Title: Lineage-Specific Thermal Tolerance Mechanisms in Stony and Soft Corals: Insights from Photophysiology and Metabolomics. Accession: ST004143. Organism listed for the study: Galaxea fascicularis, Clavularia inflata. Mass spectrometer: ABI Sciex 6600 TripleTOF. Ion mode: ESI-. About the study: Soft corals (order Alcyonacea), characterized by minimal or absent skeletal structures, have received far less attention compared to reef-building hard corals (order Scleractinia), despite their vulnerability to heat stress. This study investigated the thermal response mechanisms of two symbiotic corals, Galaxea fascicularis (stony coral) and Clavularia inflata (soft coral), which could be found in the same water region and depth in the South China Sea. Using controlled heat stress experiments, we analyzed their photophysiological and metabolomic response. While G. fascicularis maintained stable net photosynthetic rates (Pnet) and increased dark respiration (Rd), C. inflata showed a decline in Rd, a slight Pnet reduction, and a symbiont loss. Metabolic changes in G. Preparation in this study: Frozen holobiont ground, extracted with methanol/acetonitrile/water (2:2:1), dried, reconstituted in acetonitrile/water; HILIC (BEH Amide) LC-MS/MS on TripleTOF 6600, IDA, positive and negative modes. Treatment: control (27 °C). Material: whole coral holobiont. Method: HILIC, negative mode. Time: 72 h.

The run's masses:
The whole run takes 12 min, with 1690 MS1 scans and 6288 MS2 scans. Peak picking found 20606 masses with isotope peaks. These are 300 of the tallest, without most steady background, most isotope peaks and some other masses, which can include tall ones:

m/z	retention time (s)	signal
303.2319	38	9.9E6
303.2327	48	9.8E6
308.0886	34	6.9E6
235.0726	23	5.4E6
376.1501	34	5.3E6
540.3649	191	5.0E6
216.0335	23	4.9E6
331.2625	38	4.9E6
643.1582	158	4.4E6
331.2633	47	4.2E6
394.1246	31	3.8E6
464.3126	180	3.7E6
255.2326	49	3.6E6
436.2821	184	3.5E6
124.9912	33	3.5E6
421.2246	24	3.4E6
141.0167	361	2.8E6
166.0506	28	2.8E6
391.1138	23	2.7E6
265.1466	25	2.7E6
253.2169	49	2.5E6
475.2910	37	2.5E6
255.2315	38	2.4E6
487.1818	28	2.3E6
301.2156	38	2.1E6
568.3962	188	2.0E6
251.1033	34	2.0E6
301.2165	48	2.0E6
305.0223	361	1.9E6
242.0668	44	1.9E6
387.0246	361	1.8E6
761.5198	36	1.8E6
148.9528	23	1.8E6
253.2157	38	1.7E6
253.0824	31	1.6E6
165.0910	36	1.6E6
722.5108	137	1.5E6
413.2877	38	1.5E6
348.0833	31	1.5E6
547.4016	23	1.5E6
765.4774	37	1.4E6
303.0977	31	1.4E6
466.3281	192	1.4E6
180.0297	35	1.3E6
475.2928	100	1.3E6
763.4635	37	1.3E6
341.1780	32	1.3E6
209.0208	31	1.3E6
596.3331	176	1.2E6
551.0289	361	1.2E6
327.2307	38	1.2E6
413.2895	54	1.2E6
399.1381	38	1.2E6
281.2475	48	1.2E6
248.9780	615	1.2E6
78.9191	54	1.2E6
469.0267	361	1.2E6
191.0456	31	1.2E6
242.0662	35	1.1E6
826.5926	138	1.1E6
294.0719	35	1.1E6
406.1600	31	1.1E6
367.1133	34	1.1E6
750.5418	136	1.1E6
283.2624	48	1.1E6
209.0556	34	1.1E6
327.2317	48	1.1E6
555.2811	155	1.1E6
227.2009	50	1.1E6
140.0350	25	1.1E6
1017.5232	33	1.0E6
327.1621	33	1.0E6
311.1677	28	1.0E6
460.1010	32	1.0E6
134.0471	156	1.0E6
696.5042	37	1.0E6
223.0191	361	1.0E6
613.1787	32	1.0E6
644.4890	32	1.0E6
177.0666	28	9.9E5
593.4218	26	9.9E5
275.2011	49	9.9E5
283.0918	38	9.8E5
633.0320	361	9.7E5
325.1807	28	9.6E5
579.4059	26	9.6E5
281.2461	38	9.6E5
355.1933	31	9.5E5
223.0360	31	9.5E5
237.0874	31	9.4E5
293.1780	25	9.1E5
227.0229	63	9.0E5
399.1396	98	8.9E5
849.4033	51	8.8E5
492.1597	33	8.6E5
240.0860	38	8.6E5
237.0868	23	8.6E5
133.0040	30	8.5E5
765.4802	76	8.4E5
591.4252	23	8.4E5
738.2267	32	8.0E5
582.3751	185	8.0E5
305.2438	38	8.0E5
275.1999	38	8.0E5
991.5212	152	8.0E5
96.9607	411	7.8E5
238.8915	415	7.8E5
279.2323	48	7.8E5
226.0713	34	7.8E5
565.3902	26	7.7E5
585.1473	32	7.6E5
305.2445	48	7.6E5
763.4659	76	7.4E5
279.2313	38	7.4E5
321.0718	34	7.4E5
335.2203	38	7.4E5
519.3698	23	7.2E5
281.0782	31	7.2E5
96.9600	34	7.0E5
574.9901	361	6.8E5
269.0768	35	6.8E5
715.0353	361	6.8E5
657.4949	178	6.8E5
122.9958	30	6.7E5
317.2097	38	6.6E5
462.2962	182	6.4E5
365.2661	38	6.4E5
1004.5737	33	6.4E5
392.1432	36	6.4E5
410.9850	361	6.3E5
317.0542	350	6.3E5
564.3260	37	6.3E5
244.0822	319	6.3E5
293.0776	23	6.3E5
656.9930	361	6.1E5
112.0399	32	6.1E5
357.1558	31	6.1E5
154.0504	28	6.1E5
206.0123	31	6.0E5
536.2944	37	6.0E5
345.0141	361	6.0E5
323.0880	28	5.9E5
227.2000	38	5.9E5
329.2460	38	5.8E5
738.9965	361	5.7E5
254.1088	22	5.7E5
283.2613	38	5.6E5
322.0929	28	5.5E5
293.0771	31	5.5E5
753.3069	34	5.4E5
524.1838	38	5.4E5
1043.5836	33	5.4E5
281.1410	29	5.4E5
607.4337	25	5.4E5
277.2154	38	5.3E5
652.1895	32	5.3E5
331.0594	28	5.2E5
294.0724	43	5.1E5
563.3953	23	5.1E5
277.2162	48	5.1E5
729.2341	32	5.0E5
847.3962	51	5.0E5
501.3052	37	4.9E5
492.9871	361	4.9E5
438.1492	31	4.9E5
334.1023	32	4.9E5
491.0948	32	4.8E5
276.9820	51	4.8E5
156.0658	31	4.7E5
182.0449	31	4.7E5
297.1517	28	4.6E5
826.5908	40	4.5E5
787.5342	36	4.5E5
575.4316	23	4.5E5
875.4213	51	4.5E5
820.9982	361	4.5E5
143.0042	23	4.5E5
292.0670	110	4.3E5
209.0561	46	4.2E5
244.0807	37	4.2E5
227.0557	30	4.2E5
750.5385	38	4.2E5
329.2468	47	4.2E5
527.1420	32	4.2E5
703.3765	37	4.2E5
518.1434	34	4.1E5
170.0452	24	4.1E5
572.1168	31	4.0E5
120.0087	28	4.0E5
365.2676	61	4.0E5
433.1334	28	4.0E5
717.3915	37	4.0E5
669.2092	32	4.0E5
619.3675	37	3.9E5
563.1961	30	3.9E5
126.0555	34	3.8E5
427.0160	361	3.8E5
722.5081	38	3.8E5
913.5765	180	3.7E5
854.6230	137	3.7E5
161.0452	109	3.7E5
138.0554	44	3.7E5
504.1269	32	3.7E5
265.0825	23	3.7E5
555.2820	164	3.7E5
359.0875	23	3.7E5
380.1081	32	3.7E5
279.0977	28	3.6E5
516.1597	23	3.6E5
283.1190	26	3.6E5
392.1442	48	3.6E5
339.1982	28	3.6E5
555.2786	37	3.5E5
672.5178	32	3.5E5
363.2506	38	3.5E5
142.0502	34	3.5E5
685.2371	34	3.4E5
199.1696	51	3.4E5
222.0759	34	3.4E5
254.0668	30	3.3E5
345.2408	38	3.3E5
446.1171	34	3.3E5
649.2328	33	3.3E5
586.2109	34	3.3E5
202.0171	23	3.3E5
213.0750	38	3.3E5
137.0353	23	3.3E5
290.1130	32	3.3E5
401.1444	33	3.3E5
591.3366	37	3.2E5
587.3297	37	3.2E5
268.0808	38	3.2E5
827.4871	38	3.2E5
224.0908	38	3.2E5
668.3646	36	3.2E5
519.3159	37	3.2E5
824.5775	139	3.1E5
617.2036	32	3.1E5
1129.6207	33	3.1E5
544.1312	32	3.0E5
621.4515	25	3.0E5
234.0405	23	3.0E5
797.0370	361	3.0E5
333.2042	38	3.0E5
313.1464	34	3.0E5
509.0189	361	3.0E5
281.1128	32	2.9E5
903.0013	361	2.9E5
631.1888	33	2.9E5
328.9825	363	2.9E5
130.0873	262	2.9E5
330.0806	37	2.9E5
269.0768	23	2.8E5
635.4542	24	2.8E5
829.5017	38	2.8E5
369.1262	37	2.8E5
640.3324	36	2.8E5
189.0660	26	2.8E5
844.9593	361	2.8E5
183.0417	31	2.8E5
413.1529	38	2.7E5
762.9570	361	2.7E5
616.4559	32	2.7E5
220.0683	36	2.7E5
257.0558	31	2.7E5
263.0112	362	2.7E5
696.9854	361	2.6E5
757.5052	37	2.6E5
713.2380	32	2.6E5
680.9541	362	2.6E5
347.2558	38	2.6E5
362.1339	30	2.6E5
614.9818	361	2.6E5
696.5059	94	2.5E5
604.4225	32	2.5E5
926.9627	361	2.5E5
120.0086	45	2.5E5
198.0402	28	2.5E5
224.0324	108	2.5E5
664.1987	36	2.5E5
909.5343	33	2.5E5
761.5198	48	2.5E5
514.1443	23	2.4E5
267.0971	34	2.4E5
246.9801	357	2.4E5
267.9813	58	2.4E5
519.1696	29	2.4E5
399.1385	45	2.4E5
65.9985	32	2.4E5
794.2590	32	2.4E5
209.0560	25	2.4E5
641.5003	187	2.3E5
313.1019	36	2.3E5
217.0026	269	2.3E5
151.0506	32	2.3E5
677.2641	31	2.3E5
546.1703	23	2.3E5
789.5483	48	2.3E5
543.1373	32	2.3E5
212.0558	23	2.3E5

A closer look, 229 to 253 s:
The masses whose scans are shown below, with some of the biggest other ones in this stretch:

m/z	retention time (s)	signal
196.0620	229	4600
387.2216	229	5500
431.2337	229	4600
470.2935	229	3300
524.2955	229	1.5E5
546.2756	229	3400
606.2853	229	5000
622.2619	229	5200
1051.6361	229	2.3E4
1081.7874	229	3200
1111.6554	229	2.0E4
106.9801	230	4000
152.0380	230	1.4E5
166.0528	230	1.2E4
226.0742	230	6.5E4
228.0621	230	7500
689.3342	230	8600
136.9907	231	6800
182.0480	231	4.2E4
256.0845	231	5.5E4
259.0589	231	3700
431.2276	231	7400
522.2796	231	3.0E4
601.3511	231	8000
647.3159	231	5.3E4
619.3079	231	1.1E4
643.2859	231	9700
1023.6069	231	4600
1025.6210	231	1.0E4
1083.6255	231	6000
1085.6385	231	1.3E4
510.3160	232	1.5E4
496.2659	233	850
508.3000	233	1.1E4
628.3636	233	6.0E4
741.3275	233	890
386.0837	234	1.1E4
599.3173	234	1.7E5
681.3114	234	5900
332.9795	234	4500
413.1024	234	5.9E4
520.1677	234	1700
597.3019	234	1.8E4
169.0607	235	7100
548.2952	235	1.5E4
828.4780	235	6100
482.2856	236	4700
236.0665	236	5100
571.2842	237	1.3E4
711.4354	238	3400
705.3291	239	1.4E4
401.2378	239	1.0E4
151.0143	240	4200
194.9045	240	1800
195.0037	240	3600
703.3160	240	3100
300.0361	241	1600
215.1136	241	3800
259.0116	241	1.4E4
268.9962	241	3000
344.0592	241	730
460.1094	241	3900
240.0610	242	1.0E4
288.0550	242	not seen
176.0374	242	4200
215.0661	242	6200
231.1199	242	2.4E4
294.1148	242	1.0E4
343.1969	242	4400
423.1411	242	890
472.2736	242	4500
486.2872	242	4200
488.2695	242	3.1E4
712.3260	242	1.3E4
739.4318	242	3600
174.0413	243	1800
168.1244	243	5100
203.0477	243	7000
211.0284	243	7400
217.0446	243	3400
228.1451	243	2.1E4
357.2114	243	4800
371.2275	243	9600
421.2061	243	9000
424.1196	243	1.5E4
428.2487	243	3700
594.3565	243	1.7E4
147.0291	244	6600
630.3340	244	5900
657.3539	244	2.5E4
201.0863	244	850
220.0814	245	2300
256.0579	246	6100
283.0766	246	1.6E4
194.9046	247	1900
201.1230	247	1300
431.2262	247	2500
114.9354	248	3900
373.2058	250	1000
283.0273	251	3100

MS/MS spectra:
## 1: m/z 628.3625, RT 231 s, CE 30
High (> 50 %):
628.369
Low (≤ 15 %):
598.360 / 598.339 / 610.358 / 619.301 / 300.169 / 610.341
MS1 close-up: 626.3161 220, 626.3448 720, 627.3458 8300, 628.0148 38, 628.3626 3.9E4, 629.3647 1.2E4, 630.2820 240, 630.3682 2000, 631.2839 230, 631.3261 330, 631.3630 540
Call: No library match. Tentative formulas, best first: C32H54NO11- 0.14.

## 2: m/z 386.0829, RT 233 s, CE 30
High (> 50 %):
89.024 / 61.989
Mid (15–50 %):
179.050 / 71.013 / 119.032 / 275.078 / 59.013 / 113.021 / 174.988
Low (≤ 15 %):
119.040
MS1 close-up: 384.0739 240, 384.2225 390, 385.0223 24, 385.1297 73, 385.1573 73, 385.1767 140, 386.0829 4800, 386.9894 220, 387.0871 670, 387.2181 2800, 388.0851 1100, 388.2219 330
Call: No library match. No confident formula. Small ions: 89.024 C3H5O3-, 71.013 C3H3O2-, 59.013 C2H3O2-.

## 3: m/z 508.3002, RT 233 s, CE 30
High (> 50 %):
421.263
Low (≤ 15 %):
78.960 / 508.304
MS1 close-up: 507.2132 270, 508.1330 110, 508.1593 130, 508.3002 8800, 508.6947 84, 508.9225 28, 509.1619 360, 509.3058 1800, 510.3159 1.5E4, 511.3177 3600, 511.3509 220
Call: Composition C24H47NO8P-; not identified further.

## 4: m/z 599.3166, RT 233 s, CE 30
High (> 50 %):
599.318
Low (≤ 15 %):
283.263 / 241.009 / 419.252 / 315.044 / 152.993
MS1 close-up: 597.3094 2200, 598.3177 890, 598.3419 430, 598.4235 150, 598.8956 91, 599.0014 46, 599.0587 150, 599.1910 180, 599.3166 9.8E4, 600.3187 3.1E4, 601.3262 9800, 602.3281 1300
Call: lysophosphatidylinositol; LPI 18:0; C27H53O12P; [M-H]-.
Assigned peaks: 241.009 C6H10O8P-; 283.263 C18H35O2-; 419.252 C21H40O6P-; 599.318 precursor

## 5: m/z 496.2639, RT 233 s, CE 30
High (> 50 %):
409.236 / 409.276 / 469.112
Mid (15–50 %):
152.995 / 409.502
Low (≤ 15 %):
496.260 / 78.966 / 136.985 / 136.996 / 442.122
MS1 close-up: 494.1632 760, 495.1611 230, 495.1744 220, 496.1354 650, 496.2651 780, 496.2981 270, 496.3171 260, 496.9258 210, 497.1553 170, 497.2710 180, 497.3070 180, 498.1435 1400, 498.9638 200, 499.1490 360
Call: A weak lead: LPS 16:0, C22H44NO9P, [M-H]-. The spectrum may be mixed.
Assigned peaks: 152.995 C3H6O5P-; 409.236 C19H38O7P-

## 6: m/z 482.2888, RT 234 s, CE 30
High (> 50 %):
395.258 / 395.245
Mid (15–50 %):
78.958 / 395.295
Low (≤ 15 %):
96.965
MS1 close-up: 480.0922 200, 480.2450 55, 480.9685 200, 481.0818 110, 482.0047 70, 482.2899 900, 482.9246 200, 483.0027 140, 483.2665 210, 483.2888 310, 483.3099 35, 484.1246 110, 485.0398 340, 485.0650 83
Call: A weak lead: LPS O-16:0, C22H46NO8P, [M-H]-.
Assigned peaks: 78.958 O3P-; 395.258 C19H40O6P-; 395.295 C20H44O5P-

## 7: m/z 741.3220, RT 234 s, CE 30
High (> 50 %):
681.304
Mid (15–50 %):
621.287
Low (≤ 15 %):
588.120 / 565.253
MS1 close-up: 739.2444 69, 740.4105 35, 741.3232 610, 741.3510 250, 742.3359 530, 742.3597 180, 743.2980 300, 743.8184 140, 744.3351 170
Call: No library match. Tentative formulas, best first: C43H49O11- 0.09. Precursor loses C2H4O2 to 681.304.

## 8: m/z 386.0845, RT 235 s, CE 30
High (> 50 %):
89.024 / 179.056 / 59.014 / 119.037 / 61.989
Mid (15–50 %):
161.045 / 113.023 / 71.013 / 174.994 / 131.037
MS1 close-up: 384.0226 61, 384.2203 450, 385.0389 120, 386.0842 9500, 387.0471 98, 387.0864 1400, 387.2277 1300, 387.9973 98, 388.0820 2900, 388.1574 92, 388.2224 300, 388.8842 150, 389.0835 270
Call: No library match. Tentative formulas, best first: C12H21NO11P- 0.43; C15H20N3O5S2- 0.35; C13H21ClNO10- 0.14. Small ions: 89.024 C3H5O3-, 71.013 C3H3O2-, 59.014 C2H3O2-.

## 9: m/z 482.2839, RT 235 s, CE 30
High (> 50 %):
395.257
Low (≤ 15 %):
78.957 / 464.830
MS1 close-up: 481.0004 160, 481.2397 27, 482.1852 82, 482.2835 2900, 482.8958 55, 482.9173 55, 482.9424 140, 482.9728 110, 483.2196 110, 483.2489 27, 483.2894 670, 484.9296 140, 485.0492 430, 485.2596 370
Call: A weak lead: LPS O-16:0, C22H46NO8P, [M-H]-.
Assigned peaks: 395.257 C19H40O6P-

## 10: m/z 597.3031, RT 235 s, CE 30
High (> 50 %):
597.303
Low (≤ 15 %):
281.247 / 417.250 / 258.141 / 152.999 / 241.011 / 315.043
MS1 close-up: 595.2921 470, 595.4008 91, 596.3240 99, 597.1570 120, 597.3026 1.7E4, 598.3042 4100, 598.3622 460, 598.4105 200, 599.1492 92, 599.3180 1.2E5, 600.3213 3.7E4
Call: LPI 18:1, C27H51O12P, [M-H]-; lysophosphatidylinositol by its class-specific fragments. Double-bond position and branching are not determined.
Assigned peaks: 241.011 C6H10O8P-; 281.247 C18H33O2-; 417.250 C21H37O8-; 597.303 precursor

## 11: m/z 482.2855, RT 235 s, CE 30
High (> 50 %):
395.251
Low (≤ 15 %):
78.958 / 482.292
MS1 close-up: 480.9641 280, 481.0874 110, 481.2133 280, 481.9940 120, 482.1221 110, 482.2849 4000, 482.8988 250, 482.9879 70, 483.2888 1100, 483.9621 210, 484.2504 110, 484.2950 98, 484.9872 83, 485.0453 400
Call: Ion formula probably C22H45NO8P-.

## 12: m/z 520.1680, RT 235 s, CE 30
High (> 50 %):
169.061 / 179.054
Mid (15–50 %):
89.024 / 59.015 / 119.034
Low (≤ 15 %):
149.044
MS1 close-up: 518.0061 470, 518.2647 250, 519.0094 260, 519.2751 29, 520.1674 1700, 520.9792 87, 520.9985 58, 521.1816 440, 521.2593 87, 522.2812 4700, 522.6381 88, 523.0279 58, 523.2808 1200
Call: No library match. No confident formula. Small ions: 89.024 C3H5O3-, 59.015 C2H3O2-.

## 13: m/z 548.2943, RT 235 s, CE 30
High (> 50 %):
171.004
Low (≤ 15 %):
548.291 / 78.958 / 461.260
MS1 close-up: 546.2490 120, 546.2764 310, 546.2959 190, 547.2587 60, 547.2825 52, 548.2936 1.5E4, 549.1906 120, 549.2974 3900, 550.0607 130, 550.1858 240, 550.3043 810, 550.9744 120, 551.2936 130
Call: Ion formula probably C26H47NO9P-. This scan alone may not settle the call. Some main peaks are unassigned, so the spectrum may be mixed.

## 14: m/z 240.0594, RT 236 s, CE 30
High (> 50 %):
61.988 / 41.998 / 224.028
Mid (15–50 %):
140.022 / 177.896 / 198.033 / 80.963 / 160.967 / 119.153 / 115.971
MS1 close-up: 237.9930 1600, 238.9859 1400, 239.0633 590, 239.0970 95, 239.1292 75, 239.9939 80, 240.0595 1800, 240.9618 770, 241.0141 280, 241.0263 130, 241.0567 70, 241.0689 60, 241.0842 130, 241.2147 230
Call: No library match. No confident formula.

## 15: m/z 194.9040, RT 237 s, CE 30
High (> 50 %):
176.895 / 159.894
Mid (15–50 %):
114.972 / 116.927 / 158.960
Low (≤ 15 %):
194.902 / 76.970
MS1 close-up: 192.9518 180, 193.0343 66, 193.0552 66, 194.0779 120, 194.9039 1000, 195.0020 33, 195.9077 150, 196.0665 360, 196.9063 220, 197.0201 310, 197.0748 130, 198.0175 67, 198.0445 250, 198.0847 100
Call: Reads as inorganic or metal-containing ion.

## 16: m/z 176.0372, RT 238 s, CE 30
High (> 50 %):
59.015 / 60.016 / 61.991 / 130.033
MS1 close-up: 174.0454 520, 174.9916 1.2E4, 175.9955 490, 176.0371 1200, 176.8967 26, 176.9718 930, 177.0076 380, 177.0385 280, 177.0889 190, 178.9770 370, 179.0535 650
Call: Ion formula probably C6H8NO5-. What was isolated is the M+2 isotope of that ion.

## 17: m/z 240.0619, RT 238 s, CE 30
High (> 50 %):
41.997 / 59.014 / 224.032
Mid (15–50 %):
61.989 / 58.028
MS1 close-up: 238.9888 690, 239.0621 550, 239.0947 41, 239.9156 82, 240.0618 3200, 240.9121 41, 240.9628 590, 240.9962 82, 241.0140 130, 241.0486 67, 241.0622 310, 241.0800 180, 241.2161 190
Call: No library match. Tentative formulas, best first: C9H10N3O5- 0.87. Under C9H10N3O5-: peaks explained: 224.032 C8H6N3O5-, 59.014 C2H3O2-, 41.997 CNO-.

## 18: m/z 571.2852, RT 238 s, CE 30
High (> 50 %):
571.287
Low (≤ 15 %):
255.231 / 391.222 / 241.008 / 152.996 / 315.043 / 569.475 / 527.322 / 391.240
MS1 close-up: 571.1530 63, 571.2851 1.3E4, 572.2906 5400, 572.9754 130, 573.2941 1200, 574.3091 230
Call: [M-H]- of LPI 16:0, C25H49O12P (rule-based lipid annotation).
Assigned peaks: 152.996 C3H6O5P-; 255.231 C16H31O2-; 391.222 C19H36O6P-; 391.240 C23H36O3P-; 571.287 precursor

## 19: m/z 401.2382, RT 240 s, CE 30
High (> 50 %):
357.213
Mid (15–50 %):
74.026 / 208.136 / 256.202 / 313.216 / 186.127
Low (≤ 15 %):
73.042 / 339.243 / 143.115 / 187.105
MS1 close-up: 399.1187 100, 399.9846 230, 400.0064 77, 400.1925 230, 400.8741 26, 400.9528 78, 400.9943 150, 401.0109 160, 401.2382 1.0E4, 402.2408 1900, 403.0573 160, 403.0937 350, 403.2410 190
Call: Likely formula C18H34N4O6 ([M-H]-, ion C18H33N4O6-). This scan alone may not settle the call.
Assigned peaks: 73.042 C2H5N2O-; 74.026 C2H4NO2-; 208.136 C12H18NO2-; 256.202 C13H26N3O2-; 313.216 C16H29N2O4-; 339.243 C17H31N4O3-; 357.213 C16H29N4O5-

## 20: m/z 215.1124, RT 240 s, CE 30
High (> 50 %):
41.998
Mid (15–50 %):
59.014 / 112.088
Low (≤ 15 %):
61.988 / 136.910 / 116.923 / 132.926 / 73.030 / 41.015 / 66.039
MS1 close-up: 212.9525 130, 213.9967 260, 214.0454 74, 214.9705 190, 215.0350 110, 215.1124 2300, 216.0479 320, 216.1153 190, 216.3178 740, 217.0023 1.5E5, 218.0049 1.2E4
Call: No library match. Tentative formulas, best first: C8H15N4O3- 0.22. Small ions: 59.014 C2H3O2-.

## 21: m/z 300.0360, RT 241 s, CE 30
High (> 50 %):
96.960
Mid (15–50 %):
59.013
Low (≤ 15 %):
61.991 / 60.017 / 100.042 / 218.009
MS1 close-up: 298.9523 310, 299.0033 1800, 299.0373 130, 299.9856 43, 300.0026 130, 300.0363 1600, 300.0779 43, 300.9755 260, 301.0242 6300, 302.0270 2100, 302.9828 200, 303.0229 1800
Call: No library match. Tentative formulas, best first: C12H14NO4S2- 0.20. Precursor loses C8H13NO5 to 96.960. Small ions: 100.042 C4H6NO2-, 59.013 C2H3O2-.

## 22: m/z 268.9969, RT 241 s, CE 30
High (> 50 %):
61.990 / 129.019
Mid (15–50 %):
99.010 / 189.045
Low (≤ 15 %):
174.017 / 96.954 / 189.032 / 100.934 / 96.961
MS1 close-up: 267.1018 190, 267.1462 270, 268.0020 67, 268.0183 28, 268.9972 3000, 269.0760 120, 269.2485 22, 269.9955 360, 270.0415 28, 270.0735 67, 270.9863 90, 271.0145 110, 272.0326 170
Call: Ion formula probably C7H9O9S-. This scan alone may not settle the call. Some main peaks are unassigned, so the spectrum may be mixed.

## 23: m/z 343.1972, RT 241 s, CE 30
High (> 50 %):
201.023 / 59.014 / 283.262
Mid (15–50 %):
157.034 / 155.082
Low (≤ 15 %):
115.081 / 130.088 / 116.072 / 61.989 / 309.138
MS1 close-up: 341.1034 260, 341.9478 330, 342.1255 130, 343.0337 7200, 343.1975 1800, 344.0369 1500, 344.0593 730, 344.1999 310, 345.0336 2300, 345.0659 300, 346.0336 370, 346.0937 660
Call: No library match. No confident formula. Small ions: 116.072 C5H10NO2-, 59.014 C2H3O2-. The spectrum may be mixed.

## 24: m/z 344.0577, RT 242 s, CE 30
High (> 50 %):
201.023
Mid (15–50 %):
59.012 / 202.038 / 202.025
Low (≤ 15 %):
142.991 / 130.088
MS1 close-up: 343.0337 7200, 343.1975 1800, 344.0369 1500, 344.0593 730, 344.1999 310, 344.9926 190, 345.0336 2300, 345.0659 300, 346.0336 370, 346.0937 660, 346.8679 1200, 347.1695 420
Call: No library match. Tentative formulas, best first: C12H14N3O7S- 0.14. The spectrum may be mixed.

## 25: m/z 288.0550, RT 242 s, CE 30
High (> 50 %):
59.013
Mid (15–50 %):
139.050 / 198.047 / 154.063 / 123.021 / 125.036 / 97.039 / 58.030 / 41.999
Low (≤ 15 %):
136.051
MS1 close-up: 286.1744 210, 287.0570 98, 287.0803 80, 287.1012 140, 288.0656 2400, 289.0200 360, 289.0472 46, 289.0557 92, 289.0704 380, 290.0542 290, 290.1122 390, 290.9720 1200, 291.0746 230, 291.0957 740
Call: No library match. Tentative formulas, best first: C14H11ClN3O2- 0.14. Small ions: 59.013 C2H3O2-, 58.030 C2H4NO-.

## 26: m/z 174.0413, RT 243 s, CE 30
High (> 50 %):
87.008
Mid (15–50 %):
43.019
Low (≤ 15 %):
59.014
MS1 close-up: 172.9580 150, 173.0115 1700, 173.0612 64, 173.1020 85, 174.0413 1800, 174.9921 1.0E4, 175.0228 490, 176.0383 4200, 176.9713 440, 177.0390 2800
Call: Composition C6H8NO5-; not identified further.
Assigned peaks: 43.019 C2H3O-; 59.014 C2H3O2-; 87.008 C3H3O3-

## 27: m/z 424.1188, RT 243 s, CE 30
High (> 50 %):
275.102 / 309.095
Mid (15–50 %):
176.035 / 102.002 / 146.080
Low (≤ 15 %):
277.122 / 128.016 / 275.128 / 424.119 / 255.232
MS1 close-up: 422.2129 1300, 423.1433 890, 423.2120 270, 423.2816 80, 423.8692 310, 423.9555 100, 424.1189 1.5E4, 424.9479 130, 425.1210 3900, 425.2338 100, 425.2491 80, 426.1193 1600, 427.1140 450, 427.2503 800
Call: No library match. Tentative formulas, best first: C18H22N3O7S- 0.25. Small ions: 146.080 C6H12NO3-.

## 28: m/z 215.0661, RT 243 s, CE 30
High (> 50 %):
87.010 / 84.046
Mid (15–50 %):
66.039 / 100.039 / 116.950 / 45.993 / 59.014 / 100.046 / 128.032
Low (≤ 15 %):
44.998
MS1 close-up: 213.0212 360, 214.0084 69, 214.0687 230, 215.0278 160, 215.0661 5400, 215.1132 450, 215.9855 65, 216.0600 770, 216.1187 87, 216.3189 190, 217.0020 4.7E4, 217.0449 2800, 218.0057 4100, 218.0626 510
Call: Ion formula probably C8H11N2O5-.
Assigned peaks: 44.998 CHO2-; 59.014 C2H3O2-; 84.046 C4H6NO-; 87.010 C3H3O3-; 100.039 C4H6NO2-

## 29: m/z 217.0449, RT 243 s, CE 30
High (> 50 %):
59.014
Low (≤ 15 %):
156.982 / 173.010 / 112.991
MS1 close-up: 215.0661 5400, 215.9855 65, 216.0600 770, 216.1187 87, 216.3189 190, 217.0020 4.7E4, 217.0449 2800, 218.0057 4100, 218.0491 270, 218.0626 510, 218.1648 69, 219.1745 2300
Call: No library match. Tentative formulas, best first: C7H9N2O6- 0.46. Small ions: 59.014 C2H3O2-. The spectrum may be mixed.

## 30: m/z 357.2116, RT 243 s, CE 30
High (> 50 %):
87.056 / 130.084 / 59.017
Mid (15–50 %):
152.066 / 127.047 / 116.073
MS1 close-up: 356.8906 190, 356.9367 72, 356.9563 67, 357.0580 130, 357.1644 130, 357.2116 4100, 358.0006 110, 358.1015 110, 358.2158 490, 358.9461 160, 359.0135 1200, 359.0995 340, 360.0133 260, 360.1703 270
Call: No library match. No confident formula. Small ions: 116.073 C5H10NO2-, 87.056 C3H7N2O-.

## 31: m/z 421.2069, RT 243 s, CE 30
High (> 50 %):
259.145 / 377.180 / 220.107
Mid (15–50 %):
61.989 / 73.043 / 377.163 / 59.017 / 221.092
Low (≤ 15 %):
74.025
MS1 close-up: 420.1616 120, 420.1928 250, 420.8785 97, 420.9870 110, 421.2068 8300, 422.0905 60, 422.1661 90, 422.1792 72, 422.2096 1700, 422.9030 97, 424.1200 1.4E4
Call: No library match. Tentative formulas, best first: C20H29N4O6- 0.10. Small ions: 74.025 C2H4NO2-.

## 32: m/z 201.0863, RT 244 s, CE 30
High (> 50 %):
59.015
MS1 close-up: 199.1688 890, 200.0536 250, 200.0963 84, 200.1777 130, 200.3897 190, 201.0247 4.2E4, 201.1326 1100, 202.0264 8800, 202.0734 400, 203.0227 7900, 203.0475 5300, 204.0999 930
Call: Likely formula C8H14N2O4 ([M-H]-, ion C8H13N2O4-). This scan alone may not settle the call. The spectrum may be mixed.
Assigned peaks: 59.015 C2H3O2-

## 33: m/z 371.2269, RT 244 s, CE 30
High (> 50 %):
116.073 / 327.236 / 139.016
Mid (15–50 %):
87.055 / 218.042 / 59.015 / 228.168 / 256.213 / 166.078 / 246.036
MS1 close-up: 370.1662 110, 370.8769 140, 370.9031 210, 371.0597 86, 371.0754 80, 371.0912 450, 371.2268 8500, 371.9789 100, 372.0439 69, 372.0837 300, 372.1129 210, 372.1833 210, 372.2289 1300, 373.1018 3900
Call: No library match. No confident formula. Precursor loses CO2 to 327.236. Small ions: 116.073 C5H10NO2-, 87.055 C3H7N2O-, 59.015 C2H3O2-.

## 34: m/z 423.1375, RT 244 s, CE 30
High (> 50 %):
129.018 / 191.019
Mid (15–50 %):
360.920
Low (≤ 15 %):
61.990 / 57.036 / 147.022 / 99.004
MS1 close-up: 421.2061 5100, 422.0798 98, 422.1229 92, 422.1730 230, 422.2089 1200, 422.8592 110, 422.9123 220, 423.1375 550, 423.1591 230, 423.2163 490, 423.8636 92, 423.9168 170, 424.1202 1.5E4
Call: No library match. Tentative formulas, best first: C19H23N2O9- 0.12; C23H23N2O4S- 0.10. Small ions: 57.036 C3H5O-. The spectrum may be mixed.

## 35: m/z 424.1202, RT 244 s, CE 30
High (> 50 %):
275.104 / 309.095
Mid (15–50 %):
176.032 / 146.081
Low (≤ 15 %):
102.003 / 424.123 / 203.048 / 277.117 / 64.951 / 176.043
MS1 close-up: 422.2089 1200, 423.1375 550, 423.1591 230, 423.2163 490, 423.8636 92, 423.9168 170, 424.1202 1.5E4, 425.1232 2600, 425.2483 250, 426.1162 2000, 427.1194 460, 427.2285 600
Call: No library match. Tentative formulas, best first: C15H26N3O7S2- 0.22; C18H22N3O7S- 0.17. Small ions: 146.081 C6H12NO3-.

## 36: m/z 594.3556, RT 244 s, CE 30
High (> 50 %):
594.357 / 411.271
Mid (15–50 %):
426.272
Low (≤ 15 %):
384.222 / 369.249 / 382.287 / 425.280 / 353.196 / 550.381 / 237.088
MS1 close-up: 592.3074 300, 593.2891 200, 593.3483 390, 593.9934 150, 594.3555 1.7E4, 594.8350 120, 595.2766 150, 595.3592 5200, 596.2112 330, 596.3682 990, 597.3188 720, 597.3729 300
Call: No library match. Tentative formulas, best first: C32H53NO7P- 0.61. Top candidate: [M-H]- of C32H54NO7P.

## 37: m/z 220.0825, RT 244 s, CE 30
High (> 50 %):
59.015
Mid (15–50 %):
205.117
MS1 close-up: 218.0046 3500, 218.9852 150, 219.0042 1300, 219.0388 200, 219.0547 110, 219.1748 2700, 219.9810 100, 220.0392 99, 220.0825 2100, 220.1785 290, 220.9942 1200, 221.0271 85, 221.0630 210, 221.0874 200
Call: Likely formula C8H15NO6 ([M-H]-, ion C8H14NO6-). This scan alone may not settle the call.
Structure candidates for C8H15NO6 [M-H]-, most likely first: 0.05 N-Acetyl-D-Mannosamine, CC(=O)NC(C=O)C(O)C(O)C(O)CO; 0.05 N-acetylglucosamine, CC(=O)NC1C(O)OC(CO)C(O)C1O; 0.90 other
Assigned peaks: 59.015 C2H3O2-

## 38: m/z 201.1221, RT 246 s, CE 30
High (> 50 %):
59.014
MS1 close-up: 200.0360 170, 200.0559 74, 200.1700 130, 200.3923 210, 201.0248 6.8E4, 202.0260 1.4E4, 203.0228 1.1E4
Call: Ion formula probably C9H17N2O3-. This scan alone may not settle the call. The spectrum may be mixed.
Assigned peaks: 59.014 C2H3O2-

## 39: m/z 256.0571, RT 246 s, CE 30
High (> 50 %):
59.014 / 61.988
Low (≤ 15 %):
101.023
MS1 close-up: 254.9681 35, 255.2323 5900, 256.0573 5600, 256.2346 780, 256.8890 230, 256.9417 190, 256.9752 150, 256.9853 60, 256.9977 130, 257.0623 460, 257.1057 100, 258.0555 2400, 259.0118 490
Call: Comes out with scan 37, and together they fit one molecule, C8H15NO6, as [M-H]- there and [M+Cl]- here. The ion is then C8H15ClNO6-.
Assigned peaks: 59.014 C2H3O2-; 101.023 C4H5O3-

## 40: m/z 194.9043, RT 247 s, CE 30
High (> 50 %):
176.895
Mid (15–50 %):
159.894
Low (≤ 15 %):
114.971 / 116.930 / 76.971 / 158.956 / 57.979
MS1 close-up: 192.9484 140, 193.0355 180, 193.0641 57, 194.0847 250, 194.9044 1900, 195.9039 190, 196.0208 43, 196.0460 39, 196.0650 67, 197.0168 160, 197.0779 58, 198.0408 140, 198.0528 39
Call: Reads as inorganic or metal-containing ion.

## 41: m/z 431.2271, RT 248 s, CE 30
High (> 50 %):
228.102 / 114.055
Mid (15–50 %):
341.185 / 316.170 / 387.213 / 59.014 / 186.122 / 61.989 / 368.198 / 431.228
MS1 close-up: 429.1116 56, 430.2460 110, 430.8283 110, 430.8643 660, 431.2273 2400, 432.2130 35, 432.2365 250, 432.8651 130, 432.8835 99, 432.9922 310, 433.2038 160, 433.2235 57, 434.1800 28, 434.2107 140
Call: Composition C22H31N4O5-; not identified further.
Assigned peaks: 59.014 C2H3O2-; 114.055 C5H8NO2-; 228.102 C14H14NO2-; 368.198 C21H26N3O3-; 431.228 precursor

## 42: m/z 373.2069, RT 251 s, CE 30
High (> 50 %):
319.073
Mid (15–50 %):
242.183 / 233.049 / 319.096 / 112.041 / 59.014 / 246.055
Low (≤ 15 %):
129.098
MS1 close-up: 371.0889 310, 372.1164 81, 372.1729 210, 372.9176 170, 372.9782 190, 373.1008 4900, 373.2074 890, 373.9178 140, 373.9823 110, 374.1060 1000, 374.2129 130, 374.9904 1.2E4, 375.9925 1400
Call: Ion formula probably C16H29N4O6-. This scan alone may not settle the call. Some main peaks are unassigned, so the spectrum may be mixed. The spectrum may be mixed.

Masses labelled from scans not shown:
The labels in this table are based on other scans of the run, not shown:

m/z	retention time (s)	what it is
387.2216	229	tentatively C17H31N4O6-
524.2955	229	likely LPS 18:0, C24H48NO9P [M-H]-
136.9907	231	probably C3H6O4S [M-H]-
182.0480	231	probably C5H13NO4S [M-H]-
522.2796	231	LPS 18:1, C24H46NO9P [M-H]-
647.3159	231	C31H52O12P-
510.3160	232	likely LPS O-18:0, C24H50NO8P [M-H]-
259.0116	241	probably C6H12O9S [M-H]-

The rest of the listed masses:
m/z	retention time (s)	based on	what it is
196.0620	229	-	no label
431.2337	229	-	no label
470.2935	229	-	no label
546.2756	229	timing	probably [M+Na-2H]- of the molecule that gives 524.2955 (likely LPS 18:0)
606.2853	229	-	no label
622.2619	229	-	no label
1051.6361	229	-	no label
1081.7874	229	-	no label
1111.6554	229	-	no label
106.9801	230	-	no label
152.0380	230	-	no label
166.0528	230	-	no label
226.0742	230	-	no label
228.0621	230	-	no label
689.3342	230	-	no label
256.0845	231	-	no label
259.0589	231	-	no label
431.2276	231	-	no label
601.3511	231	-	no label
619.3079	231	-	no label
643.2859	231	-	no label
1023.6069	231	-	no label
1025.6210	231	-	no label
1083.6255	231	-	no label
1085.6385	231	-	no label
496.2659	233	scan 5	tentatively LPS 16:0, C22H44NO9P [M-H]- (the spectrum may be mixed)
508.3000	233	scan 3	probably C24H47NO8P-
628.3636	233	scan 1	no label
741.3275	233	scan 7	no label
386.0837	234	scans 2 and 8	no label
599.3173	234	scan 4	LPI 18:0, C27H53O12P [M-H]-
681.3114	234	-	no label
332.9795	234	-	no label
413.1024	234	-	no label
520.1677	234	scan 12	no label
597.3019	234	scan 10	LPI 18:1, C27H51O12P [M-H]-
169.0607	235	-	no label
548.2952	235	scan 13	tentatively C26H47NO9P- (the spectrum may be mixed)
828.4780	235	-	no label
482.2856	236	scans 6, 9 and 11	tentatively LPS O-16:0, C22H46NO8P [M-H]-
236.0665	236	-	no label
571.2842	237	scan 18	LPI 16:0, C25H49O12P [M-H]-
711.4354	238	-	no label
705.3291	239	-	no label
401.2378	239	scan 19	probably C18H34N4O6 [M-H]-
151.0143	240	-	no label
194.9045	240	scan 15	probably an inorganic or metal-containing ion
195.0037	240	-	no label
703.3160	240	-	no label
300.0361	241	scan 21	no label
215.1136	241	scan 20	no label
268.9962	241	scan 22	tentatively C7H9O9S- (the spectrum may be mixed)
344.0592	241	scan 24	no label
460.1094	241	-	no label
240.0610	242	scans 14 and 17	no label
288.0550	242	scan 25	no label
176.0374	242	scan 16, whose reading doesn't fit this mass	no label
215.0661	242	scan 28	tentatively C8H11N2O5-
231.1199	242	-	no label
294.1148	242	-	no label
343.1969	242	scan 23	no label
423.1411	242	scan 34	no label
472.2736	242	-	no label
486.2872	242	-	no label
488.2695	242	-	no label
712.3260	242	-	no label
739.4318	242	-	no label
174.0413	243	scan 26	C6H8NO5-
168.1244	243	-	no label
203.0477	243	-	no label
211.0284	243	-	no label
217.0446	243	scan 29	no label
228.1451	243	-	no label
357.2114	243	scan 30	no label
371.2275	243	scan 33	no label
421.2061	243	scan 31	no label
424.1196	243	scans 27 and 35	no label
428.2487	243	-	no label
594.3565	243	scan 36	no label
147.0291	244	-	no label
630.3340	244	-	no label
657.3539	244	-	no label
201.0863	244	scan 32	probably C8H14N2O4 [M-H]- (the spectrum may be mixed)
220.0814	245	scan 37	probably C8H15NO6 [M-H]-
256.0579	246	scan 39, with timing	probably [M+Cl]- of the molecule that gives 220.0814 (C8H15NO6)
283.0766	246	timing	probably [M+NO3]- of the molecule that gives 220.0814 (C8H15NO6)
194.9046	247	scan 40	probably an inorganic or metal-containing ion
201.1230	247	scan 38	tentatively C9H17N2O3- (the spectrum may be mixed)
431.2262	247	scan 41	C22H31N4O5-
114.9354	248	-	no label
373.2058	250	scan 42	tentatively C16H29N4O6- (the spectrum may be mixed)
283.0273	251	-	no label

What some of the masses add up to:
- At 229 s, 2 masses probably come from one molecule, likely LPS 18:0 (C24H48NO9P): 524.2955 [M-H]- and 546.2756 [M+Na-2H]-.
- At 245 s, 3 masses probably come from one molecule, C8H15NO6: 220.0814 [M-H]-, 256.0579 [M+Cl]- and 283.0766 [M+NO3]-.